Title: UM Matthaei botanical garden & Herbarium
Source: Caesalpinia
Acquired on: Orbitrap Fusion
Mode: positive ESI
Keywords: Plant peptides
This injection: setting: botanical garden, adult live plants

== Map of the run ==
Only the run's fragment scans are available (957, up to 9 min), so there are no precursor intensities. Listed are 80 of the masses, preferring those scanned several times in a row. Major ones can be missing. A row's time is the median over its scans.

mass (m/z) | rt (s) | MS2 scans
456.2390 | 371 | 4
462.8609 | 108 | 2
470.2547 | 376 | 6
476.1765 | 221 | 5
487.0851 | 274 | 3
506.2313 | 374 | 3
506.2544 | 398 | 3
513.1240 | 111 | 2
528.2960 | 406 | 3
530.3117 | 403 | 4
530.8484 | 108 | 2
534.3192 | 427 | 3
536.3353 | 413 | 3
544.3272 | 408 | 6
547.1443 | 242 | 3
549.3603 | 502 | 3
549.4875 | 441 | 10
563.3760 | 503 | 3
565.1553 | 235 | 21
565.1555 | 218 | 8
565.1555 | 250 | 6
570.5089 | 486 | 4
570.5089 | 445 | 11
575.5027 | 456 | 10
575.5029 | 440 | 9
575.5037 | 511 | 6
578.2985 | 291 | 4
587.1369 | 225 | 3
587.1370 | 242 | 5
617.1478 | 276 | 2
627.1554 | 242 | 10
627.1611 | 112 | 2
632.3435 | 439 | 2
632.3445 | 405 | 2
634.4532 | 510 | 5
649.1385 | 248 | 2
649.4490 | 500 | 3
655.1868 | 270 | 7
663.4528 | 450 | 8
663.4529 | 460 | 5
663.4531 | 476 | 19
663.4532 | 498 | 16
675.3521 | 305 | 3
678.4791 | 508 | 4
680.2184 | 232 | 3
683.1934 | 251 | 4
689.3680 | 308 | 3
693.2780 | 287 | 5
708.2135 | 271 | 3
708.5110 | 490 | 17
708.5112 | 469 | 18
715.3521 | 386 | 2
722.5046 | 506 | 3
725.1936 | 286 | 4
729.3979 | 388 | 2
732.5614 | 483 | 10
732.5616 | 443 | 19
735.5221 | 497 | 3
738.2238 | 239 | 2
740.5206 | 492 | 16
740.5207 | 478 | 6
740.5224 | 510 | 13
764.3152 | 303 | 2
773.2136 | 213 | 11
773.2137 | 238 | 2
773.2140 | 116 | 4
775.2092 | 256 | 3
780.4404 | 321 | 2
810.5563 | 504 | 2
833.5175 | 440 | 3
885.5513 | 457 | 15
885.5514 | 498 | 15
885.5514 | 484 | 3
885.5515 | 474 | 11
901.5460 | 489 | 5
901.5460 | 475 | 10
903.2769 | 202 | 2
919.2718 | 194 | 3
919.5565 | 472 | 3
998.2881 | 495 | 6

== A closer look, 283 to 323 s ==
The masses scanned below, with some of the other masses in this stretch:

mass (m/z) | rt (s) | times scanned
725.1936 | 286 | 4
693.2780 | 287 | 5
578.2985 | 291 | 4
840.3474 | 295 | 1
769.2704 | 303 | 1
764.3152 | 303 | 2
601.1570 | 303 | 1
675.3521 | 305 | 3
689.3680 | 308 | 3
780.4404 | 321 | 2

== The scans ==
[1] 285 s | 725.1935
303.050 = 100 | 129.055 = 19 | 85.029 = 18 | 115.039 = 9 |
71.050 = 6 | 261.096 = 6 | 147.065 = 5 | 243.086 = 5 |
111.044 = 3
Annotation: The ion is C32H37O19+. (p = 0.94).
Annotated peaks: 71.050 = C4H7O+; 85.029 = C4H5O2+; 115.039 = C5H7O3+; 129.055 = C6H9O3+; 147.065 = C6H11O4+; 243.086 = C11H15O6+; 261.096 = C11H17O7+; 303.050 = C15H11O7+

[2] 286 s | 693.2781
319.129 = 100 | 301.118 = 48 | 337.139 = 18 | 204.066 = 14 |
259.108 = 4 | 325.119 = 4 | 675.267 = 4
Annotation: Likely formula C35H40N4O11 ([M+H]+, ion C35H41N4O11+). (p = 0.74). Likely class: Tetrapyrroles and derivatives.
Annotated peaks: 204.066 = C11H10NO3+; 259.108 = C14H15N2O3+; 301.118 = C16H17N2O4+; 319.129 = C16H19N2O5+; 325.119 = C18H17N2O4+; 337.139 = C16H21N2O6+
Structure candidates for C35H40N4O11 [M+H]+, most likely first: 0.11 COC(=O)C1C(=O)c2c([nH]c(Cc3[nH]c(C=O)c(C)c3CCO)c2C)C1c1[nH]c(C=C2NC(=O)C(C(O)CO)=C2CO)c(C)c1CCC(=O)O (in silico); 0.89 not listed

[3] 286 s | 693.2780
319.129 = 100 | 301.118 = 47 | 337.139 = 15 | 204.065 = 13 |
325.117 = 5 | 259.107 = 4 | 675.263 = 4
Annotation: Likely formula C35H40N4O11 ([M+H]+, ion C35H41N4O11+). (p = 0.74).
Annotated peaks: 204.065 = C11H10NO3+; 301.118 = C16H17N2O4+; 319.129 = C16H19N2O5+; 325.117 = C18H17N2O4+; 337.139 = C16H21N2O6+
Structure candidates for C35H40N4O11 [M+H]+, most likely first: 0.11 COC(=O)C1C(=O)c2c([nH]c(Cc3[nH]c(C=O)c(C)c3CCO)c2C)C1c1[nH]c(C=C2NC(=O)C(C(O)CO)=C2CO)c(C)c1CCC(=O)O (in silico); 0.89 not listed

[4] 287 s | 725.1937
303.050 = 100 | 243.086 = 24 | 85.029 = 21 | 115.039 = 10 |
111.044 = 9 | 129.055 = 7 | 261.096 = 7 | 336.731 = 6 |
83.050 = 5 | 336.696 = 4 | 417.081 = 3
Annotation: Likely formula C32H36O19 ([M+H]+, ion C32H37O19+). (p = 0.85). Likely class: Flavonoids.
Annotated peaks: 83.050 = C5H7O+; 85.029 = C4H5O2+; 111.044 = C6H7O2+; 115.039 = C5H7O3+; 129.055 = C6H9O3+; 243.086 = C11H15O6+; 261.096 = C11H17O7+; 303.050 = C15H11O7+

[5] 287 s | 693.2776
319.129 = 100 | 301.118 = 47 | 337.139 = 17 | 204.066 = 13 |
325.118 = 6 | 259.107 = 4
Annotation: Best ion formula, uncertain: C35H41N4O11+. (p = 0.74).
Annotated peaks: 204.066 = C11H10NO3+; 259.107 = C14H15N2O3+; 301.118 = C16H17N2O4+; 319.129 = C16H19N2O5+; 325.118 = C18H17N2O4+; 337.139 = C16H21N2O6+

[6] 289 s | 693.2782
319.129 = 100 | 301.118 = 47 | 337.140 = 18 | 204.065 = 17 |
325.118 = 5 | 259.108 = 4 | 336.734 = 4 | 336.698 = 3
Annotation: Best ion formula, uncertain: C35H41N4O11+. (p = 0.74).
Annotated peaks: 204.065 = C11H10NO3+; 259.108 = C14H15N2O3+; 301.118 = C16H17N2O4+; 319.129 = C16H19N2O5+; 325.118 = C18H17N2O4+; 337.140 = C16H21N2O6+

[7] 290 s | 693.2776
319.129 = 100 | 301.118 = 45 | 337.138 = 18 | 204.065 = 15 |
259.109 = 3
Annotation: Best ion formula, uncertain: C35H41N4O11+. (p = 0.74).
Annotated peaks: 204.065 = C11H10NO3+; 301.118 = C16H17N2O4+; 319.129 = C16H19N2O5+; 337.138 = C16H21N2O6+

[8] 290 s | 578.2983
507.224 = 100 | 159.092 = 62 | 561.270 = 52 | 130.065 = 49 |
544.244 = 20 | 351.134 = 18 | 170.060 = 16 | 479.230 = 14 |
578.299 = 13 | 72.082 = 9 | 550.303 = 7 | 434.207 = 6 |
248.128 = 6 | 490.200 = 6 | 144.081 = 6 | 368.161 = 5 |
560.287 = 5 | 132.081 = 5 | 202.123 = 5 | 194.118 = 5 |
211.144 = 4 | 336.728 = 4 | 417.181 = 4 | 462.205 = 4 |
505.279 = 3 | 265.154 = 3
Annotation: Likely formula C31H39N5O6 ([M+H]+, ion C31H40N5O6+). (p = 0.95).
Annotated peaks: 72.082 = C4H10N+; 130.065 = C9H8N+; 132.081 = C9H10N+; 144.081 = C10H10N+; 159.092 = C10H11N2+; 170.060 = C11H8NO+; 194.118 = C11H16NO2+; 202.123 = C13H16NO+; 211.144 = C11H19N2O2+; 248.128 = C14H18NO3+; 351.134 = C20H19N2O4+; 368.161 = C20H22N3O4+; 434.207 = C25H28N3O4+ loss of C6H12N2O2; 479.230 = C26H31N4O5+ loss of C5H9NO; 490.200 = C27H28N3O6+ loss of C4H12N2; 507.224 = C27H31N4O6+ loss of C4H9N; 550.303 = C30H40N5O5+ loss of CO; 560.287 = C31H38N5O5+ loss of H2O; 561.270 = C31H37N4O6+ loss of NH3; 578.299 = C31H40N5O6+ precursor

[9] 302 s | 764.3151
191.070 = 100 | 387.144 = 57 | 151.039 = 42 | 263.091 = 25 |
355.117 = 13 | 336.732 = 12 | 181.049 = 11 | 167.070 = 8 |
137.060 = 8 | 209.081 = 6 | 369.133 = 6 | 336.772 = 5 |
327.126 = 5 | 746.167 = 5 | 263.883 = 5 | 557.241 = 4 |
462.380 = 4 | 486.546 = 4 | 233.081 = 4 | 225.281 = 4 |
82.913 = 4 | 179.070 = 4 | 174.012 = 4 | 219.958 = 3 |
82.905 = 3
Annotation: Tentatively COc1cc(C2OC(c3cc(OC)c(OC(CO)C(O)c4ccc(OC5OC(CO)C(O)C(O)C5O)c(OC)c4)c(OC)c3)C3COCC23)ccc1O or a related isomer (C37H46O16, [M+NH4]+). (p = 0.52).
Annotated peaks: 137.060 = C8H9O2+; 151.039 = C8H7O3+; 167.070 = C9H11O3+; 181.049 = C9H9O4+; 191.070 = C11H11O3+; 209.081 = C11H13O4+; 263.091 = C14H15O5+; 355.117 = C20H19O6+; 369.133 = C21H21O6+; 387.144 = C21H23O7+; 557.241 = C30H37O10+

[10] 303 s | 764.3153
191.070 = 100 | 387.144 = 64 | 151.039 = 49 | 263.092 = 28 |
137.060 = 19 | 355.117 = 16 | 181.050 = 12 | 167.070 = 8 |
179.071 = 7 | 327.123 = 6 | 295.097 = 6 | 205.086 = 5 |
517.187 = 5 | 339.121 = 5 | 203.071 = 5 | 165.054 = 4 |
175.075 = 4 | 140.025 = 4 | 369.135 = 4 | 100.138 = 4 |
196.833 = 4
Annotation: Tentatively COc1cc(C2OC(c3cc(OC)c(OC(CO)C(O)c4ccc(OC5OC(CO)C(O)C(O)C5O)c(OC)c4)c(OC)c3)C3COCC23)ccc1O or a related isomer (C37H46O16, [M+NH4]+). (p = 0.52).
Annotated peaks: 137.060 = C8H9O2+; 151.039 = C8H7O3+; 165.054 = C9H9O3+; 167.070 = C9H11O3+; 175.075 = C11H11O2+; 179.071 = C10H11O3+; 181.050 = C9H9O4+; 191.070 = C11H11O3+; 203.071 = C12H11O3+; 205.086 = C12H13O3+; 263.092 = C14H15O5+; 295.097 = C18H15O4+; 327.123 = C19H19O5+; 355.117 = C20H19O6+; 369.135 = C21H21O6+; 387.144 = C21H23O7+

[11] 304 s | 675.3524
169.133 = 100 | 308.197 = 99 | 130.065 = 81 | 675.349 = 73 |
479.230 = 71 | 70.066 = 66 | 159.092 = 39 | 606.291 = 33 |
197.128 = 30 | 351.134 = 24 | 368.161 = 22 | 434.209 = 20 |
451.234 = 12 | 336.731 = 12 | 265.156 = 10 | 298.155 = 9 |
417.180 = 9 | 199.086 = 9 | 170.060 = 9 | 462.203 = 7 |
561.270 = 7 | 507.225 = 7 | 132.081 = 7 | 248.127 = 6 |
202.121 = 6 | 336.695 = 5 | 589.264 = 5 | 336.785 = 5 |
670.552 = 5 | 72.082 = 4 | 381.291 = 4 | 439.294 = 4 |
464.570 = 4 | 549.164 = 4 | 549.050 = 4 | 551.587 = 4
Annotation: Small ions: 159.092 C10H11N2+, 132.081 C9H10N+, 130.065 C9H8N+, 70.066 C4H8N+.

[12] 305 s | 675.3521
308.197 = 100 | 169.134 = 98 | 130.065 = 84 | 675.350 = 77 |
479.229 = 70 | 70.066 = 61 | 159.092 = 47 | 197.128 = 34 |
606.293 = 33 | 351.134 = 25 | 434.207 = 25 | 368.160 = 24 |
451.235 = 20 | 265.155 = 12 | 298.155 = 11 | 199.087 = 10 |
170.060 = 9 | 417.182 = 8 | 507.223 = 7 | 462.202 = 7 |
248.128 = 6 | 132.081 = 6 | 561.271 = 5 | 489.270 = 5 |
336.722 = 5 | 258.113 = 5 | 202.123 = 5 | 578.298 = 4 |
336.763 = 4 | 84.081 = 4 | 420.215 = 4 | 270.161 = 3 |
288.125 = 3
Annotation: Small ions: 159.092 C10H11N2+, 132.081 C9H10N+, 130.065 C9H8N+, 70.066 C4H8N+.

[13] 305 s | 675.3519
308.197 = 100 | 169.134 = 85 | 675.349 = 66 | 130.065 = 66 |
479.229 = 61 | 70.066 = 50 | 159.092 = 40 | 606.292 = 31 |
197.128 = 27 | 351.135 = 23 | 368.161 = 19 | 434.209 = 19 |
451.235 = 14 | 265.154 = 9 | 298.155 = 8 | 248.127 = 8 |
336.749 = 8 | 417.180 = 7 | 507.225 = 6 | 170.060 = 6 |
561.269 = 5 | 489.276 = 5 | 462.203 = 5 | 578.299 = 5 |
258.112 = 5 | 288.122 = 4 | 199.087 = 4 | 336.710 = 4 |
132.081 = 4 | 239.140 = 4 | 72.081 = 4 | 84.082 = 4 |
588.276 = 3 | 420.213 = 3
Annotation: Small ions: 159.092 C10H11N2+, 130.065 C9H8N+, 70.066 C4H8N+.

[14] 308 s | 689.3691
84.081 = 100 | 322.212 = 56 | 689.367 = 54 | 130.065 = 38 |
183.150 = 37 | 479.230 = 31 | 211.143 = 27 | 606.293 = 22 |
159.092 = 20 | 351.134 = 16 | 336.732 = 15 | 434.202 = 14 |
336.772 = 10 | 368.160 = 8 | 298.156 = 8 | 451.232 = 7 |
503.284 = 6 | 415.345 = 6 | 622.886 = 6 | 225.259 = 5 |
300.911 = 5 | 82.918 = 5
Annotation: Small ions: 159.092 C10H11N2+, 130.065 C9H8N+, 84.081 C5H10N+.

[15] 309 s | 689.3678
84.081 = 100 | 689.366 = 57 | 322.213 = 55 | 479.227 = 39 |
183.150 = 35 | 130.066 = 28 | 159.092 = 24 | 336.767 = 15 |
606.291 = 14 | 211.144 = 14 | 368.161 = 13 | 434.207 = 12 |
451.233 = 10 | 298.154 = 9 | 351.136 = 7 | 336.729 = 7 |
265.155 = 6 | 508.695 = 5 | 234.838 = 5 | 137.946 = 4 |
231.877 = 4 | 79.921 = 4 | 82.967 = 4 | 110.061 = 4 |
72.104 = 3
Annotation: Small ions: 159.092 C10H11N2+, 130.066 C9H8N+, 84.081 C5H10N+.

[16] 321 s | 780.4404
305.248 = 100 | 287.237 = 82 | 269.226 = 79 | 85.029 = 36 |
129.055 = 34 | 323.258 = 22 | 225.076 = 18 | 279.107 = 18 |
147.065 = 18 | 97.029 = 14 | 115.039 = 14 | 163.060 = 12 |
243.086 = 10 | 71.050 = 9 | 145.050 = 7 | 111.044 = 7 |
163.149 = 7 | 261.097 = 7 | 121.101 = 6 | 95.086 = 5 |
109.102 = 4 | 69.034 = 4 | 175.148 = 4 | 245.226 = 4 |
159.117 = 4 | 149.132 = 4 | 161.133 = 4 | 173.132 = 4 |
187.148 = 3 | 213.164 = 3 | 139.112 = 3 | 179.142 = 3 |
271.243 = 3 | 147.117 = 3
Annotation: Level 3: related to the [M+NH4]+ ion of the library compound, CC1OC(OC2C(CO)OC(OC3CCC4(C)C5CCC(C)(C(CO)OC6OC(CO)C(O)C(O)C6O)CC5=CCC4C3(C)C)C(O)C2O)C(O)C(O)C1O, with -CH2O (-30.0106 Da). Likely C37H62O16, observed as [M+NH4]+. The formula is firmer than the structure.
Annotated peaks: 71.050 = C4H7O+; 85.029 = C4H5O2+; 95.086 = C7H11+; 97.029 = C5H5O2+; 109.102 = C8H13+; 115.039 = C5H7O3+; 121.101 = C9H13+; 129.055 = C6H9O3+; 139.112 = C9H15O+; 145.050 = C6H9O4+; 147.065 = C6H11O4+; 147.117 = C11H15+; 149.132 = C11H17+; 159.117 = C12H15+; 161.133 = C12H17+; 163.149 = C12H19+; 173.132 = C13H17+; 187.148 = C14H19+; 225.076 = C11H13O5+; 243.086 = C11H15O6+; 269.226 = C20H29+; 271.243 = C20H31+; 279.107 = C11H19O8+; 287.237 = C20H31O+; 305.248 = C20H33O2+; 323.258 = C20H35O3+

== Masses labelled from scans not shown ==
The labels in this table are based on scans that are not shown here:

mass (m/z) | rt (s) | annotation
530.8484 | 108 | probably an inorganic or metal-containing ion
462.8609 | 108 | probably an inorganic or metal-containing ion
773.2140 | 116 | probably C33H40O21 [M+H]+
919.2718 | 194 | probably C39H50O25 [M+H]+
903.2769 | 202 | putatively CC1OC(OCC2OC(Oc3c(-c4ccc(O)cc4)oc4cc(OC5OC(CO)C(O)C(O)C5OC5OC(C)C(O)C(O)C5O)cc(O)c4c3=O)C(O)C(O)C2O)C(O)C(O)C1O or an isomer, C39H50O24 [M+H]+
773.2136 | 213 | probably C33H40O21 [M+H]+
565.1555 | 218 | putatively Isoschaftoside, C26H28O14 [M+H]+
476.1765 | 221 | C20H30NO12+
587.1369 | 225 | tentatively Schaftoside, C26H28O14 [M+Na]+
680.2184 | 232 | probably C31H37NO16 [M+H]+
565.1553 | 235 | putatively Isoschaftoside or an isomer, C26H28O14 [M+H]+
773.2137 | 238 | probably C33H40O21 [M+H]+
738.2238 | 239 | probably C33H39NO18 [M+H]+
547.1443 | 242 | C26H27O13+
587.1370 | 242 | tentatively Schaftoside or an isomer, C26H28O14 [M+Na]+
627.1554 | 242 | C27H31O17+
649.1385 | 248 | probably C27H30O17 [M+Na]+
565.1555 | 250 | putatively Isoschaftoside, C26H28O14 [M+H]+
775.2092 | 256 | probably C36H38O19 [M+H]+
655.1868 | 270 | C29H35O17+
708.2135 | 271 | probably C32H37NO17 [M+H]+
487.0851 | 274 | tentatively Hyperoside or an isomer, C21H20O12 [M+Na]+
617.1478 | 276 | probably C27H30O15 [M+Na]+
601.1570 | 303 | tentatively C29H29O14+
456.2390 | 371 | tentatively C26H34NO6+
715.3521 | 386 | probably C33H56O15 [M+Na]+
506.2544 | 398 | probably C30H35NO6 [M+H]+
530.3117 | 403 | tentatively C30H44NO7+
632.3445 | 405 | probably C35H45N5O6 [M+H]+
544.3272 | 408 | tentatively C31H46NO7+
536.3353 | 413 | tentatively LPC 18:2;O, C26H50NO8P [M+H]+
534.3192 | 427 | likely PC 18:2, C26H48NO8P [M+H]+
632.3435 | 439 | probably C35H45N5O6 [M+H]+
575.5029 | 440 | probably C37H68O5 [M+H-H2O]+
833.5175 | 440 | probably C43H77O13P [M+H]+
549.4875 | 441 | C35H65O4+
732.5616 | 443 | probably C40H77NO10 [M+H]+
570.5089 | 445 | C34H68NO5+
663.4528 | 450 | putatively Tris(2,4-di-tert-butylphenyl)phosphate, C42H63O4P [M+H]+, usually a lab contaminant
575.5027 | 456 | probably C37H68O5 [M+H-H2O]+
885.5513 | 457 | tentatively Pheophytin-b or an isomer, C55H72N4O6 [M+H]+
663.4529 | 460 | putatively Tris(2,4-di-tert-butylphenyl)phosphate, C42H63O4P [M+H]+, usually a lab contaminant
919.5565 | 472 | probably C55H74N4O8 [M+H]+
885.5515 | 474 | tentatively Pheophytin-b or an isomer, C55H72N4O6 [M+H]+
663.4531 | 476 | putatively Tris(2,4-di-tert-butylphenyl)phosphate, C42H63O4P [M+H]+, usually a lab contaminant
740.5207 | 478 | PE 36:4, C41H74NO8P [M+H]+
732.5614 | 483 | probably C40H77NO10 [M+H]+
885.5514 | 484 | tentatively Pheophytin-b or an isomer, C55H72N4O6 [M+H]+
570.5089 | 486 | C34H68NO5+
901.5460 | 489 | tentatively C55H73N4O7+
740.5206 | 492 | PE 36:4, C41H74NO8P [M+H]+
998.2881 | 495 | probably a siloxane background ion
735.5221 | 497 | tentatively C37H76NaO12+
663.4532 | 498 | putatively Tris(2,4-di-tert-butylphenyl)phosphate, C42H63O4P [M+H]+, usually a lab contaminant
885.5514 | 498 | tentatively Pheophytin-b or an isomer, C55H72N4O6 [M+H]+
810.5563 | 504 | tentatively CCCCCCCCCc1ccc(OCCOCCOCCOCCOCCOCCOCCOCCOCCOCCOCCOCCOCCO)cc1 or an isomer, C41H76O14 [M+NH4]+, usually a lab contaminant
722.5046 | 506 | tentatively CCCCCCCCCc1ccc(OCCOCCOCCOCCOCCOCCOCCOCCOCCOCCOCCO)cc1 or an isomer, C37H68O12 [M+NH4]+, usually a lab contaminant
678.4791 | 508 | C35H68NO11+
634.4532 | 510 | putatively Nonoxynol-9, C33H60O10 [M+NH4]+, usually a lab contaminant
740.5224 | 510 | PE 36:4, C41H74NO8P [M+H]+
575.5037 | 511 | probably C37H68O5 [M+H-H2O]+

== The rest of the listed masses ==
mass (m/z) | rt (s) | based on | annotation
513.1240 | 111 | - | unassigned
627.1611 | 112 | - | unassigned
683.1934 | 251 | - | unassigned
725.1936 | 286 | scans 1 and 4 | probably C32H36O19 [M+H]+
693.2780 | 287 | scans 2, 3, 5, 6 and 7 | probably C35H40N4O11 [M+H]+
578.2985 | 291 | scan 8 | probably C31H39N5O6 [M+H]+
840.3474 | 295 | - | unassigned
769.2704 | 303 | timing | probably [M+Na]+ of the molecule that gives 764.3152 (C37H46O16)
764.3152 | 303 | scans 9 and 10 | tentatively COc1cc(C2OC(c3cc(OC)c(OC(CO)C(O)c4ccc(OC5OC(CO)C(O)C(O)C5O)c(OC)c4)c(OC)c3)C3COCC23)ccc1O or an isomer, C37H46O16 [M+NH4]+
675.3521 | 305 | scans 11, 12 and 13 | unassigned
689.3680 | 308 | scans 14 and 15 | unassigned
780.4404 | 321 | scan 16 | probably C37H62O16 [M+NH4]+
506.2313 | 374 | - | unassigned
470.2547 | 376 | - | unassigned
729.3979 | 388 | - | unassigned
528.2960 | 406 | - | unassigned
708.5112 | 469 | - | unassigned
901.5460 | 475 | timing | probably [M+H-H2O]+ of the molecule that gives 919.5565 (C55H74N4O8)
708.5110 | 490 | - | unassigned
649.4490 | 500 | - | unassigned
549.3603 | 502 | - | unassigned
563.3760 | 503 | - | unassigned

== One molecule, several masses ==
- At 303 s, 2 masses probably come from one molecule, tentatively COc1cc(C2OC(c3cc(OC)c(OC(CO)C(O)c4ccc(OC5OC(CO)C(O)C(O)C5O)c(OC)c4)c(OC)c3)C3COCC23)ccc1O or an isomer (C37H46O16): 764.3152 [M+NH4]+ and 769.2704 [M+Na]+.
- At 472 s, 2 masses probably come from one molecule, C55H74N4O8: 919.5565 [M+H]+ and 901.5460 [M+H-H2O]+.